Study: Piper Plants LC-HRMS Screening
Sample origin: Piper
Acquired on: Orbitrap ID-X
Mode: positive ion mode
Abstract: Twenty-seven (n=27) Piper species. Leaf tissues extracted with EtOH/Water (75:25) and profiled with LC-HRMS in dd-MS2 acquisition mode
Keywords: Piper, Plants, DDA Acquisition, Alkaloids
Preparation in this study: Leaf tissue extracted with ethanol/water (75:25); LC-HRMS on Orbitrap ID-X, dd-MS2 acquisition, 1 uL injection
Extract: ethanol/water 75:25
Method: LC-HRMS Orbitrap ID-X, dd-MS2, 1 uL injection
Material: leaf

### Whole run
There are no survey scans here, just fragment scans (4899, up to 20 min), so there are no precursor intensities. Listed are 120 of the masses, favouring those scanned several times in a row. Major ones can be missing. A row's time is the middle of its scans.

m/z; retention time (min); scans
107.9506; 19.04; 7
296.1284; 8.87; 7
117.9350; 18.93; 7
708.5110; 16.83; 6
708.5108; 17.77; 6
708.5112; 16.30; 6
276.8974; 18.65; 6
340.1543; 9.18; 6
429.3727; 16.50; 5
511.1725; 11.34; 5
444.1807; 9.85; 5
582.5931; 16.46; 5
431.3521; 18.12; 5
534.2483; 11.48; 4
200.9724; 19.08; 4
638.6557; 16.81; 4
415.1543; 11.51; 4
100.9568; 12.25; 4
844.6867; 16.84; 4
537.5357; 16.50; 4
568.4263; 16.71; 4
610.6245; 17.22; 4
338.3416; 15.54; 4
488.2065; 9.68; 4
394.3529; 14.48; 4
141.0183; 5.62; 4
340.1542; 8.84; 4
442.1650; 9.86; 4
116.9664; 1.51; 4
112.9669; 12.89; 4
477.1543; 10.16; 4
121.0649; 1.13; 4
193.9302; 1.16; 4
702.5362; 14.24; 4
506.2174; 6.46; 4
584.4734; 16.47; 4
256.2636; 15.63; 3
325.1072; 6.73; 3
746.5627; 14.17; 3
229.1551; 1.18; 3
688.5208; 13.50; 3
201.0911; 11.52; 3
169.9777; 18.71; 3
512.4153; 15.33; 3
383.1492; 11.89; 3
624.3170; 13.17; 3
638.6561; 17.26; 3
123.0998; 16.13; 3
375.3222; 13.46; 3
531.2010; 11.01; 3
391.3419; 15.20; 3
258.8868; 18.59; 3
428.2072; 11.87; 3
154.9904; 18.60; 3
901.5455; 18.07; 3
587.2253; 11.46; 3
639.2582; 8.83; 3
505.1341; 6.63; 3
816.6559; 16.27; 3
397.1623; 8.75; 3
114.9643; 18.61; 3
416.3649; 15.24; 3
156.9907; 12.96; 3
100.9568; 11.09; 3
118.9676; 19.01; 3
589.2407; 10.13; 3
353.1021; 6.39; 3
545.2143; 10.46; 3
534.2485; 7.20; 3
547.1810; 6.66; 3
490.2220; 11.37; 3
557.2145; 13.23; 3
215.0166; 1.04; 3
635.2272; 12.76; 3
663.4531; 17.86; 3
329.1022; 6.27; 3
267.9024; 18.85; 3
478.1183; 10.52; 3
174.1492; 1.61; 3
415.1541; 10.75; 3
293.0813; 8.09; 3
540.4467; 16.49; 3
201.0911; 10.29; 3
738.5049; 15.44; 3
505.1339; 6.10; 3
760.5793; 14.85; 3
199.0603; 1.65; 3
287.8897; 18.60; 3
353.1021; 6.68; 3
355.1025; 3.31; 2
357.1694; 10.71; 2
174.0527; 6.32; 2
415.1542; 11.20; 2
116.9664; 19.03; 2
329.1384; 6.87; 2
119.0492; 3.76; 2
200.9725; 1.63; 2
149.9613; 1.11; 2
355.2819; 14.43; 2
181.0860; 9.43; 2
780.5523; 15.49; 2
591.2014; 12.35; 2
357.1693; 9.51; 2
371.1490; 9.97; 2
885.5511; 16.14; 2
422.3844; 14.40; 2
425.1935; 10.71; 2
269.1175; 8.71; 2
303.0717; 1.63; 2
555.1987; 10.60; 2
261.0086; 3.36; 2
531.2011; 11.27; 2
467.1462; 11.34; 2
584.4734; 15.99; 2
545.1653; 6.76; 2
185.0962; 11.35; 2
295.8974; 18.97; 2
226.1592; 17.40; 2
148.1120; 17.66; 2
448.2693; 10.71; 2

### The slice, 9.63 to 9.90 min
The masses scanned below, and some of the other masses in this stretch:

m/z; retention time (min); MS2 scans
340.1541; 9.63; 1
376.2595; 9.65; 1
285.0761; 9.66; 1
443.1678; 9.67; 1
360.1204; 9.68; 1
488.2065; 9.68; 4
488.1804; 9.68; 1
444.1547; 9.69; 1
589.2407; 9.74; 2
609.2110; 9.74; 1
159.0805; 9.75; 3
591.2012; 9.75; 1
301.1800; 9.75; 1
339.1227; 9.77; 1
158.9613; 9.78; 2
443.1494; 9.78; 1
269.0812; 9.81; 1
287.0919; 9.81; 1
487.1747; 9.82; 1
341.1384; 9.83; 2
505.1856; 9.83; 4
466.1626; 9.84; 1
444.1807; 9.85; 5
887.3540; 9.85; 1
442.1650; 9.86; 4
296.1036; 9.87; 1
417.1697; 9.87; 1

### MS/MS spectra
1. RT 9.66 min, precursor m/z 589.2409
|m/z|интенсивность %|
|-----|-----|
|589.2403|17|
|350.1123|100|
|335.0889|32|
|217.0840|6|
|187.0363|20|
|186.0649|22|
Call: Ion C32H38NaO9+, likely [M+Na]+ of C32H38O9; structure open.
Assigned peaks:
- 589.2403: C32H38NaO9+ (precursor)
- 350.1123: C19H19NaO5+•
- 335.0889: C18H16NaO5+
- 217.0840: C11H14NaO3+
- 187.0363: C9H8NaO3+
- 186.0649: C10H11NaO2+•

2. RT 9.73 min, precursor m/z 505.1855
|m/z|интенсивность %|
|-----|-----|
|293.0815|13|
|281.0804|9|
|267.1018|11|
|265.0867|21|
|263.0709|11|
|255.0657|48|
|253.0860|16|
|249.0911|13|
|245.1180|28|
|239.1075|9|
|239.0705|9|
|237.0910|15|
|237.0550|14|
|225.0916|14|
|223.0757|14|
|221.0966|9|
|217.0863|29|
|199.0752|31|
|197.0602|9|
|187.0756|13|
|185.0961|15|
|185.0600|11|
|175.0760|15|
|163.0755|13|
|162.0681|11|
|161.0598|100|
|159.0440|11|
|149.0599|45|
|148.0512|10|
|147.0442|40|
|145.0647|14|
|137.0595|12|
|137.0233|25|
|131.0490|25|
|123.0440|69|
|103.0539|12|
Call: Tentative composition C29H29O8+.
Assigned peaks:
- 293.0815: C18H13O4+
- 281.0804: C17H13O4+
- 267.1018: C17H15O3+
- 263.0709: C17H11O3+
- 255.0657: C15H11O4+
- 253.0860: C16H13O3+
- 249.0911: C17H13O2+
- 239.0705: C15H11O3+
- 237.0910: C16H13O2+
- 237.0550: C15H9O3+
- 225.0916: C15H13O2+
- 223.0757: C15H11O2+
- 221.0966: C16H13O+
- 217.0863: C13H13O3+
- 199.0752: C13H11O2+
- 197.0602: C13H9O2+
- 187.0756: C12H11O2+
- 185.0961: C13H13O+
- 185.0600: C12H9O2+
- 175.0760: C11H11O2+
- 163.0755: C10H11O2+
- 162.0681: C10H10O2+•
- 161.0598: C10H9O2+
- 159.0440: C10H7O2+
- 149.0599: C9H9O2+
- 147.0442: C9H7O2+
- 145.0647: C10H9O+
- 137.0595: C8H9O2+
- 137.0233: C7H5O3+
- 131.0490: C9H7O+
- 123.0440: C7H7O2+
- 103.0539: C8H7+

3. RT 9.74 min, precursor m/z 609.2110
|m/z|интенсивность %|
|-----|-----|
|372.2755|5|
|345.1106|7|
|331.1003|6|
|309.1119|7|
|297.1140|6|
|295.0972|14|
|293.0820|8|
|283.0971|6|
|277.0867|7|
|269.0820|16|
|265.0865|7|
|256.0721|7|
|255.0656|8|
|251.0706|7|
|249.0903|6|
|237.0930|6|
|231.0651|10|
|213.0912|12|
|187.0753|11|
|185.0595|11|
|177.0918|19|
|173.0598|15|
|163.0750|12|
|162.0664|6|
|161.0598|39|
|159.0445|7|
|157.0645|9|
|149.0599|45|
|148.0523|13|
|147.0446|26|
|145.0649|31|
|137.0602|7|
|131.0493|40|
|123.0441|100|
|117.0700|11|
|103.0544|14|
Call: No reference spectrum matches. Formula: undetermined. By mass alone: 123.0441 C7H7O2+, 117.0700 C9H9+, 103.0544 C8H7+.

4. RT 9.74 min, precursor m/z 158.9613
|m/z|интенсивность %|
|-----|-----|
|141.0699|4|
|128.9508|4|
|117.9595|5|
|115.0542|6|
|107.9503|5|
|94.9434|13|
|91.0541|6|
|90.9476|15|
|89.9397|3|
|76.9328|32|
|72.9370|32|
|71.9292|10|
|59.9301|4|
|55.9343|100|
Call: Likely salt cluster ion.

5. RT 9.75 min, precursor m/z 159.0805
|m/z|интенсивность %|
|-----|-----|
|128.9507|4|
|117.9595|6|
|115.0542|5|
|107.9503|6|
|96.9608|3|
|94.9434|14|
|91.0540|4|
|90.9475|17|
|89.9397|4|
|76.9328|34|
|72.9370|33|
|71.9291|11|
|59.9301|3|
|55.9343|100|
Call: Likely inorganic or metal-containing ion.

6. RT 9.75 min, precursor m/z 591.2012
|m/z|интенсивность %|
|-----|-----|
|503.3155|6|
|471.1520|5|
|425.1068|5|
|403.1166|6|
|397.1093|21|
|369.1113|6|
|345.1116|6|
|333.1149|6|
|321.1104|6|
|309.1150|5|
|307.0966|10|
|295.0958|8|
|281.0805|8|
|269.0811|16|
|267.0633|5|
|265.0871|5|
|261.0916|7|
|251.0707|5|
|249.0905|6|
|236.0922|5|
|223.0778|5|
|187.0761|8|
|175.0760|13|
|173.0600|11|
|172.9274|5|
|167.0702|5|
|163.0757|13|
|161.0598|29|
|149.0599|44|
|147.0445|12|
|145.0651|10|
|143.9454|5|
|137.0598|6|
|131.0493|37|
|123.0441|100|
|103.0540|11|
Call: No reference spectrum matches. Formula: undetermined. By mass alone: 137.0598 C8H9O2+, 123.0441 C7H7O2+, 103.0540 C8H7+.

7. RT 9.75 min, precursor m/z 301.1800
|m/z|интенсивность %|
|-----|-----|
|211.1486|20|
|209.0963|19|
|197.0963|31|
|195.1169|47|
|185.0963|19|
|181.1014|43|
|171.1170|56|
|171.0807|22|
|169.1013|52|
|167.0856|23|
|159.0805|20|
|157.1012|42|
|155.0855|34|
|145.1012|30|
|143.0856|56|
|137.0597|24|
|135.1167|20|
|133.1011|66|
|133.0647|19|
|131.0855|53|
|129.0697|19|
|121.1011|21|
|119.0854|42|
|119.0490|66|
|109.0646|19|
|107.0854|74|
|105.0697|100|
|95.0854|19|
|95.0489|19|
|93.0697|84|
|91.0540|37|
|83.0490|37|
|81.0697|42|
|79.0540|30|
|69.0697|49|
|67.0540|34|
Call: Ion formula C19H25O3+; adduct and structure open.
Assigned peaks:
- 211.1486: C16H19+ loss of C3H6O3
- 197.0963: C14H13O+
- 195.1169: C15H15+
- 185.0963: C13H13O+
- 181.1014: C14H13+
- 171.1170: C13H15+
- 171.0807: C12H11O+
- 169.1013: C13H13+
- 167.0856: C13H11+
- 159.0805: C11H11O+
- 157.1012: C12H13+
- 155.0855: C12H11+
- 145.1012: C11H13+
- 143.0856: C11H11+
- 137.0597: C8H9O2+
- 135.1167: C10H15+
- 133.1011: C10H13+
- 133.0647: C9H9O+
- 131.0855: C10H11+
- 129.0697: C10H9+
- 121.1011: C9H13+
- 119.0854: C9H11+
- 119.0490: C8H7O+
- 109.0646: C7H9O+
- 107.0854: C8H11+
- 105.0697: C8H9+
- 95.0854: C7H11+
- 95.0489: C6H7O+
- 93.0697: C7H9+
- 91.0540: C7H7+
- 83.0490: C5H7O+
- 81.0697: C6H9+
- 79.0540: C6H7+
- 69.0697: C5H9+
- 67.0540: C5H7+

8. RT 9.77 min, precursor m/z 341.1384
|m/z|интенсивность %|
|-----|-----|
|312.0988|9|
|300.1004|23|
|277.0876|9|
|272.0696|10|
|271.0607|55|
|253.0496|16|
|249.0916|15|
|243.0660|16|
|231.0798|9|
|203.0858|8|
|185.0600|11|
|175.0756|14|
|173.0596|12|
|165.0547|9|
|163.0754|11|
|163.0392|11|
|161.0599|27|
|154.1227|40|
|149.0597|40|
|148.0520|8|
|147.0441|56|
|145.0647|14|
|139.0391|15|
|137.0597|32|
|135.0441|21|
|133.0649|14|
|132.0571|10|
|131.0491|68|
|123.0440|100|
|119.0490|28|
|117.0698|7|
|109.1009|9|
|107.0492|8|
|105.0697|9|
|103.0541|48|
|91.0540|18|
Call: Ion formula C20H21O5+; adduct and structure open.
Assigned peaks:
- 271.0607: C15H11O5+ loss of C5H10
- 253.0496: C15H9O4+ loss of C5H12O
- 249.0916: C17H13O2+ loss of C3H8O3
- 231.0798: C17H11O+
- 203.0858: C16H11+
- 185.0600: C12H9O2+
- 175.0756: C11H11O2+
- 173.0596: C11H9O2+
- 165.0547: C9H9O3+
- 163.0754: C10H11O2+
- 163.0392: C9H7O3+
- 161.0599: C10H9O2+
- 149.0597: C9H9O2+
- 147.0441: C9H7O2+
- 145.0647: C10H9O+
- 139.0391: C7H7O3+
- 137.0597: C8H9O2+
- 135.0441: C8H7O2+
- 133.0649: C9H9O+
- 132.0571: C9H8O+•
- 131.0491: C9H7O+
- 123.0440: C7H7O2+
- 119.0490: C8H7O+
- 117.0698: C9H9+
- 109.1009: C8H13+
- 107.0492: C7H7O+
- 105.0697: C8H9+
- 103.0541: C8H7+
- 91.0540: C7H7+

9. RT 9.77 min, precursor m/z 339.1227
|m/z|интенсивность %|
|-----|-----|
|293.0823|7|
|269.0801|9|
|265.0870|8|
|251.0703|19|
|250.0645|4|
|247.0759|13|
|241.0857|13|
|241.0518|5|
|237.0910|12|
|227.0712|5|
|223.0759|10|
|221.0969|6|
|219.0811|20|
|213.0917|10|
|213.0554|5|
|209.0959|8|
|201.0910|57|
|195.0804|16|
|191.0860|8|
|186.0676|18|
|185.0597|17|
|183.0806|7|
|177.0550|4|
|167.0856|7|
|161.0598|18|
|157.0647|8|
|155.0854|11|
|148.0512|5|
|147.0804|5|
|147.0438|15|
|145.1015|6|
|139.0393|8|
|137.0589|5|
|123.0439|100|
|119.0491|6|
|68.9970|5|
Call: Ion formula C20H19O5+; adduct and structure open.
Assigned peaks:
- 269.0801: C16H13O4+ loss of C4H6O
- 251.0703: C16H11O3+ loss of C4H8O2
- 247.0759: C17H11O2+ loss of C3H8O3
- 241.0857: C15H13O3+ loss of C5H6O2
- 237.0910: C16H13O2+
- 223.0759: C15H11O2+
- 219.0811: C16H11O+
- 213.0917: C14H13O2+
- 209.0959: C15H13O+
- 201.0910: C13H13O2+
- 195.0804: C14H11O+
- 191.0860: C15H11+
- 186.0676: C12H10O2+•
- 185.0597: C12H9O2+
- 183.0806: C13H11O+
- 177.0550: C10H9O3+
- 167.0856: C13H11+
- 161.0598: C10H9O2+
- 157.0647: C11H9O+
- 155.0854: C12H11+
- 147.0804: C10H11O+
- 147.0438: C9H7O2+
- 145.1015: C11H13+
- 139.0393: C7H7O3+
- 137.0589: C8H9O2+
- 123.0439: C7H7O2+
- 119.0491: C8H7O+
- 68.9970: C3HO2+

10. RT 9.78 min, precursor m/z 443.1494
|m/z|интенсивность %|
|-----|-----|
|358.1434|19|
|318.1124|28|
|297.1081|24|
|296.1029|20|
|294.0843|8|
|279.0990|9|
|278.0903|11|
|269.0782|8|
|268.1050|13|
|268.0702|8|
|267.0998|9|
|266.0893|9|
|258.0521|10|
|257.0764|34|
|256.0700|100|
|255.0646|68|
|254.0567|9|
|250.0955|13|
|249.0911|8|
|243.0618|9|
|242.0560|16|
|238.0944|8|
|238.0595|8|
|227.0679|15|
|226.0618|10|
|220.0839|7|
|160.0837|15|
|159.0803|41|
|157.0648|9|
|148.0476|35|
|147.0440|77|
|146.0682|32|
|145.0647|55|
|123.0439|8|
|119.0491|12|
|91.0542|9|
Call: Tentative composition C27H23O6+. Another ion of the same compound would help confirm this.

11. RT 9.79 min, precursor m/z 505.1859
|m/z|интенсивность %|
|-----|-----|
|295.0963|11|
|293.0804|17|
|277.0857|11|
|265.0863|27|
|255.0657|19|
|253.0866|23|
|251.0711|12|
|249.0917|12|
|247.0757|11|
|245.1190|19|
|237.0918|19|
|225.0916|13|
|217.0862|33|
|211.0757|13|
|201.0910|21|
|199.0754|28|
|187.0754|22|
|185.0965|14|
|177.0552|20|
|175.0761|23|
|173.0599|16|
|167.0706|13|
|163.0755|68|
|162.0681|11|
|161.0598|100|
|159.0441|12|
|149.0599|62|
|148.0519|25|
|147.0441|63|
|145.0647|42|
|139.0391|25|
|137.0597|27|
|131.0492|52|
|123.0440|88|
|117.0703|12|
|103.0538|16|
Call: Tentative composition C29H29O8+.
Assigned peaks:
- 295.0963: C18H15O4+
- 293.0804: C18H13O4+
- 277.0857: C18H13O3+
- 265.0863: C17H13O3+
- 255.0657: C15H11O4+
- 249.0917: C17H13O2+
- 247.0757: C17H11O2+
- 225.0916: C15H13O2+
- 217.0862: C13H13O3+
- 211.0757: C14H11O2+
- 201.0910: C13H13O2+
- 199.0754: C13H11O2+
- 187.0754: C12H11O2+
- 185.0965: C13H13O+
- 177.0552: C10H9O3+
- 175.0761: C11H11O2+
- 173.0599: C11H9O2+
- 167.0706: C9H11O3+
- 163.0755: C10H11O2+
- 162.0681: C10H10O2+•
- 161.0598: C10H9O2+
- 159.0441: C10H7O2+
- 149.0599: C9H9O2+
- 148.0519: C9H8O2+•
- 147.0441: C9H7O2+
- 145.0647: C10H9O+
- 139.0391: C7H7O3+
- 137.0597: C8H9O2+
- 131.0492: C9H7O+
- 123.0440: C7H7O2+
- 117.0703: C9H9+
- 103.0538: C8H7+

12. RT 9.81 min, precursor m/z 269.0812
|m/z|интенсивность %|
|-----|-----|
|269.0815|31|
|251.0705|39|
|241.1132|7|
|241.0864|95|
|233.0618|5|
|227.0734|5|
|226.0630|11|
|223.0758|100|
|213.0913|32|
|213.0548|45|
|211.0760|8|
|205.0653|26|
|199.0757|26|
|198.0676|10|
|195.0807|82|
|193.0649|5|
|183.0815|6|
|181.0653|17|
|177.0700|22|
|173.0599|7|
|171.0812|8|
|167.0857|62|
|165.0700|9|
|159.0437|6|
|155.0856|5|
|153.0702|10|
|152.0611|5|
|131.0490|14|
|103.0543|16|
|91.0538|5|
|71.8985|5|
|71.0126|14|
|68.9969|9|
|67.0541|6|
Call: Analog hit: 1,3,6,8-Tetrahydroxynaphthalene | Oc1cc(O)c2c(O)cc(O)cc2c1 | [M+H]+ | delta +76.0313 | +C6H4. Likely C16H12O4, observed as [M+H]+. Treat the relationship as a lead only.
Assigned peaks:
- 269.0815: C16H13O4+ (precursor)
- 251.0705: C16H11O3+ loss of H2O
- 241.0864: C15H13O3+ loss of CO
- 223.0758: C15H11O2+ loss of CH2O2
- 213.0913: C14H13O2+ loss of C2O2
- 213.0548: C13H9O3+ loss of C3H4O
- 205.0653: C15H9O+ loss of CH2O2 + H2O
- 199.0757: C13H11O2+ loss of C3H2O2
- 195.0807: C14H11O+ loss of C2H2O3
- 181.0653: C13H9O+ loss of C3H4O3
- 177.0700: C14H9+ loss of C2H4O4
- 171.0812: C12H11O+ loss of C4H2O3
- 167.0857: C13H11+
- 155.0856: C12H11+
- 153.0702: C12H9+
- 131.0490: C9H7O+
- 91.0538: C7H7+
- 68.9969: C3HO2+
- 67.0541: C5H7+

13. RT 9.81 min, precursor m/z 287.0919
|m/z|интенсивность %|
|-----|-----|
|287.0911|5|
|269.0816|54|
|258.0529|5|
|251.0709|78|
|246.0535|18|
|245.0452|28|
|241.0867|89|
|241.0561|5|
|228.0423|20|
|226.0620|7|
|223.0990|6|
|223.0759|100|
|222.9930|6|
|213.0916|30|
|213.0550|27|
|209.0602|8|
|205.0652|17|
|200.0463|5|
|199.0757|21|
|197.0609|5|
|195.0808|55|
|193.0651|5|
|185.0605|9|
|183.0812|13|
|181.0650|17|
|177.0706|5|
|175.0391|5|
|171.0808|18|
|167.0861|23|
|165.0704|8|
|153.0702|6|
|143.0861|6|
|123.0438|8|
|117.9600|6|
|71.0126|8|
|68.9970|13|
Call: Ion C16H15O5+, likely [M+H]+ of C16H14O5; structure open.
Assigned peaks:
- 287.0911: C16H15O5+ (precursor)
- 251.0709: C16H11O3+ loss of 2 H2O
- 245.0452: C13H9O5+ loss of C3H6
- 228.0423: C13H8O4+•
- 223.0759: C15H11O2+ loss of CH2O2 + H2O
- 213.0916: C14H13O2+ loss of C2H2O3
- 213.0550: C13H9O3+ loss of C3H6O2
- 209.0602: C14H9O2+ loss of C2H6O3
- 205.0652: C15H9O+
- 199.0757: C13H11O2+ loss of C3H4O3
- 195.0808: C14H11O+ loss of C2H4O4
- 193.0651: C14H9O+ loss of C2H6O4
- 183.0812: C13H11O+
- 181.0650: C13H9O+
- 177.0706: C14H9+
- 175.0391: C10H7O3+
- 171.0808: C12H11O+
- 167.0861: C13H11+
- 165.0704: C13H9+
- 153.0702: C12H9+
- 143.0861: C11H11+
- 123.0438: C7H7O2+
- 71.0126: C3H3O2+
- 68.9970: C3HO2+

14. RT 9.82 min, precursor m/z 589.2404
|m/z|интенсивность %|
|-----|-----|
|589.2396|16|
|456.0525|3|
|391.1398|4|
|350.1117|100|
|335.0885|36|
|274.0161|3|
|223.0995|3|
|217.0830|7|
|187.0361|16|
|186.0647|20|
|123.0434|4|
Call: Ion C32H38NaO9+, likely [M+Na]+ of C32H38O9; structure open.
Assigned peaks:
- 589.2396: C32H38NaO9+ (precursor)
- 350.1117: C19H19NaO5+•
- 335.0885: C18H16NaO5+
- 217.0830: C11H14NaO3+
- 187.0361: C9H8NaO3+
- 186.0647: C10H11NaO2+•

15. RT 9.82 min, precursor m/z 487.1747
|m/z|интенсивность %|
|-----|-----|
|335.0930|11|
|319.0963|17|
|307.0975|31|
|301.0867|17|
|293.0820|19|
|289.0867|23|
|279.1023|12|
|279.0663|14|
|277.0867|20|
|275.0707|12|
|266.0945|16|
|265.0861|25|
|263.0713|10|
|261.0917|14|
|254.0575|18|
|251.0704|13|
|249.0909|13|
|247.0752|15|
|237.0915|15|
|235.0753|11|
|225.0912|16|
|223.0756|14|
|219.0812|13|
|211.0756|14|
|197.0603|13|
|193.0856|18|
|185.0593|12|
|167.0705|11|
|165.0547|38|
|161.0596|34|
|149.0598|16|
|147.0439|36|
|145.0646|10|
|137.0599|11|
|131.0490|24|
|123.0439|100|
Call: Probably not a sample metabolite as such: calcium adduct ion, CaC17H37NO10S+.

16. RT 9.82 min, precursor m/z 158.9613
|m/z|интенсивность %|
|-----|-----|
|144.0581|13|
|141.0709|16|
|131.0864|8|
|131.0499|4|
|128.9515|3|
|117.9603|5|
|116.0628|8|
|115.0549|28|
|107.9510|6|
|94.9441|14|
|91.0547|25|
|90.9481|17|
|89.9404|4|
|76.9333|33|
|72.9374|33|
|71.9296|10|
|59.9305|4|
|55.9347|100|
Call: Likely salt cluster ion.

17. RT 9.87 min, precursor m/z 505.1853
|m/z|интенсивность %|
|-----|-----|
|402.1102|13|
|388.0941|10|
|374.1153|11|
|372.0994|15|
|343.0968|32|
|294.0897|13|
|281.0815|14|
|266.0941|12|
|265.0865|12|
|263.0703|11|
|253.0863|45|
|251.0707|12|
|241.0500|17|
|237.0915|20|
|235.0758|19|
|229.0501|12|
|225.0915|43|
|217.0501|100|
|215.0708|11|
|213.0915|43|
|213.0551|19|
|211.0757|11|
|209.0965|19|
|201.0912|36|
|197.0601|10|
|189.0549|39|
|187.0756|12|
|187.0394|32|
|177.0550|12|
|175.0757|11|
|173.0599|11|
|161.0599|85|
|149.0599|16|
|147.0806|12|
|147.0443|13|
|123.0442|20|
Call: Probably not a sample metabolite as such: calcium adduct ion, CaC15H37N4O10S+.

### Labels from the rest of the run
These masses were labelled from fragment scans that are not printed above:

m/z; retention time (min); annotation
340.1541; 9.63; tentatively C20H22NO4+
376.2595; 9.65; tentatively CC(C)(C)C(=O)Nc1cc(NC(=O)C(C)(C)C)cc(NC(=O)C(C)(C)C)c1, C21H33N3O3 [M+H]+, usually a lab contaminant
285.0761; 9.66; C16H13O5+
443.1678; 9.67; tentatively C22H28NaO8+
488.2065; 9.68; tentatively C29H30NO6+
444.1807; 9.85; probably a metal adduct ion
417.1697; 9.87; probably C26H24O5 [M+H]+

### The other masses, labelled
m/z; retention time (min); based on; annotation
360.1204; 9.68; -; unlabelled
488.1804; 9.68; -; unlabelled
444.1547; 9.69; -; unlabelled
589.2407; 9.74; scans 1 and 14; probably C32H38O9 [M+Na]+
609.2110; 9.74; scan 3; unlabelled
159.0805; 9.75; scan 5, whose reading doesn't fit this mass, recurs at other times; unlabelled (perhaps background, or a peak's tail)
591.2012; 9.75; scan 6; unlabelled
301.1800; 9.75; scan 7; C19H25O3+
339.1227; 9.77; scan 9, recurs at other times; C20H19O5+ (perhaps background, or a peak's tail)
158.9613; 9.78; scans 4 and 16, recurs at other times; probably a salt cluster ion (perhaps background, or a peak's tail)
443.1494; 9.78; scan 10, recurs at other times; tentatively C27H23O6+ (perhaps background, or a peak's tail)
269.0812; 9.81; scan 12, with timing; probably [M+H-H2O]+ of the molecule that gives 287.0919 (C16H14O5)
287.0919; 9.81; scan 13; probably C16H14O5 [M+H]+
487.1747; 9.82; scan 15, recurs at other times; probably a calcium adduct ion (perhaps background, or a peak's tail)
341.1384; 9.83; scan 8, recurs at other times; C20H21O5+ (perhaps background, or a peak's tail)
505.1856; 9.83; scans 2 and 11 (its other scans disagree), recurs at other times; tentatively C29H29O8+ (perhaps background, or a peak's tail)
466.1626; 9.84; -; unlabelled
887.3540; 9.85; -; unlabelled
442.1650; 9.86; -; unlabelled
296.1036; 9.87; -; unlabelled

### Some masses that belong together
- At 9.81 min, 2 masses probably come from one molecule, C16H14O5: 287.0919 [M+H]+ and 269.0812 [M+H-H2O]+.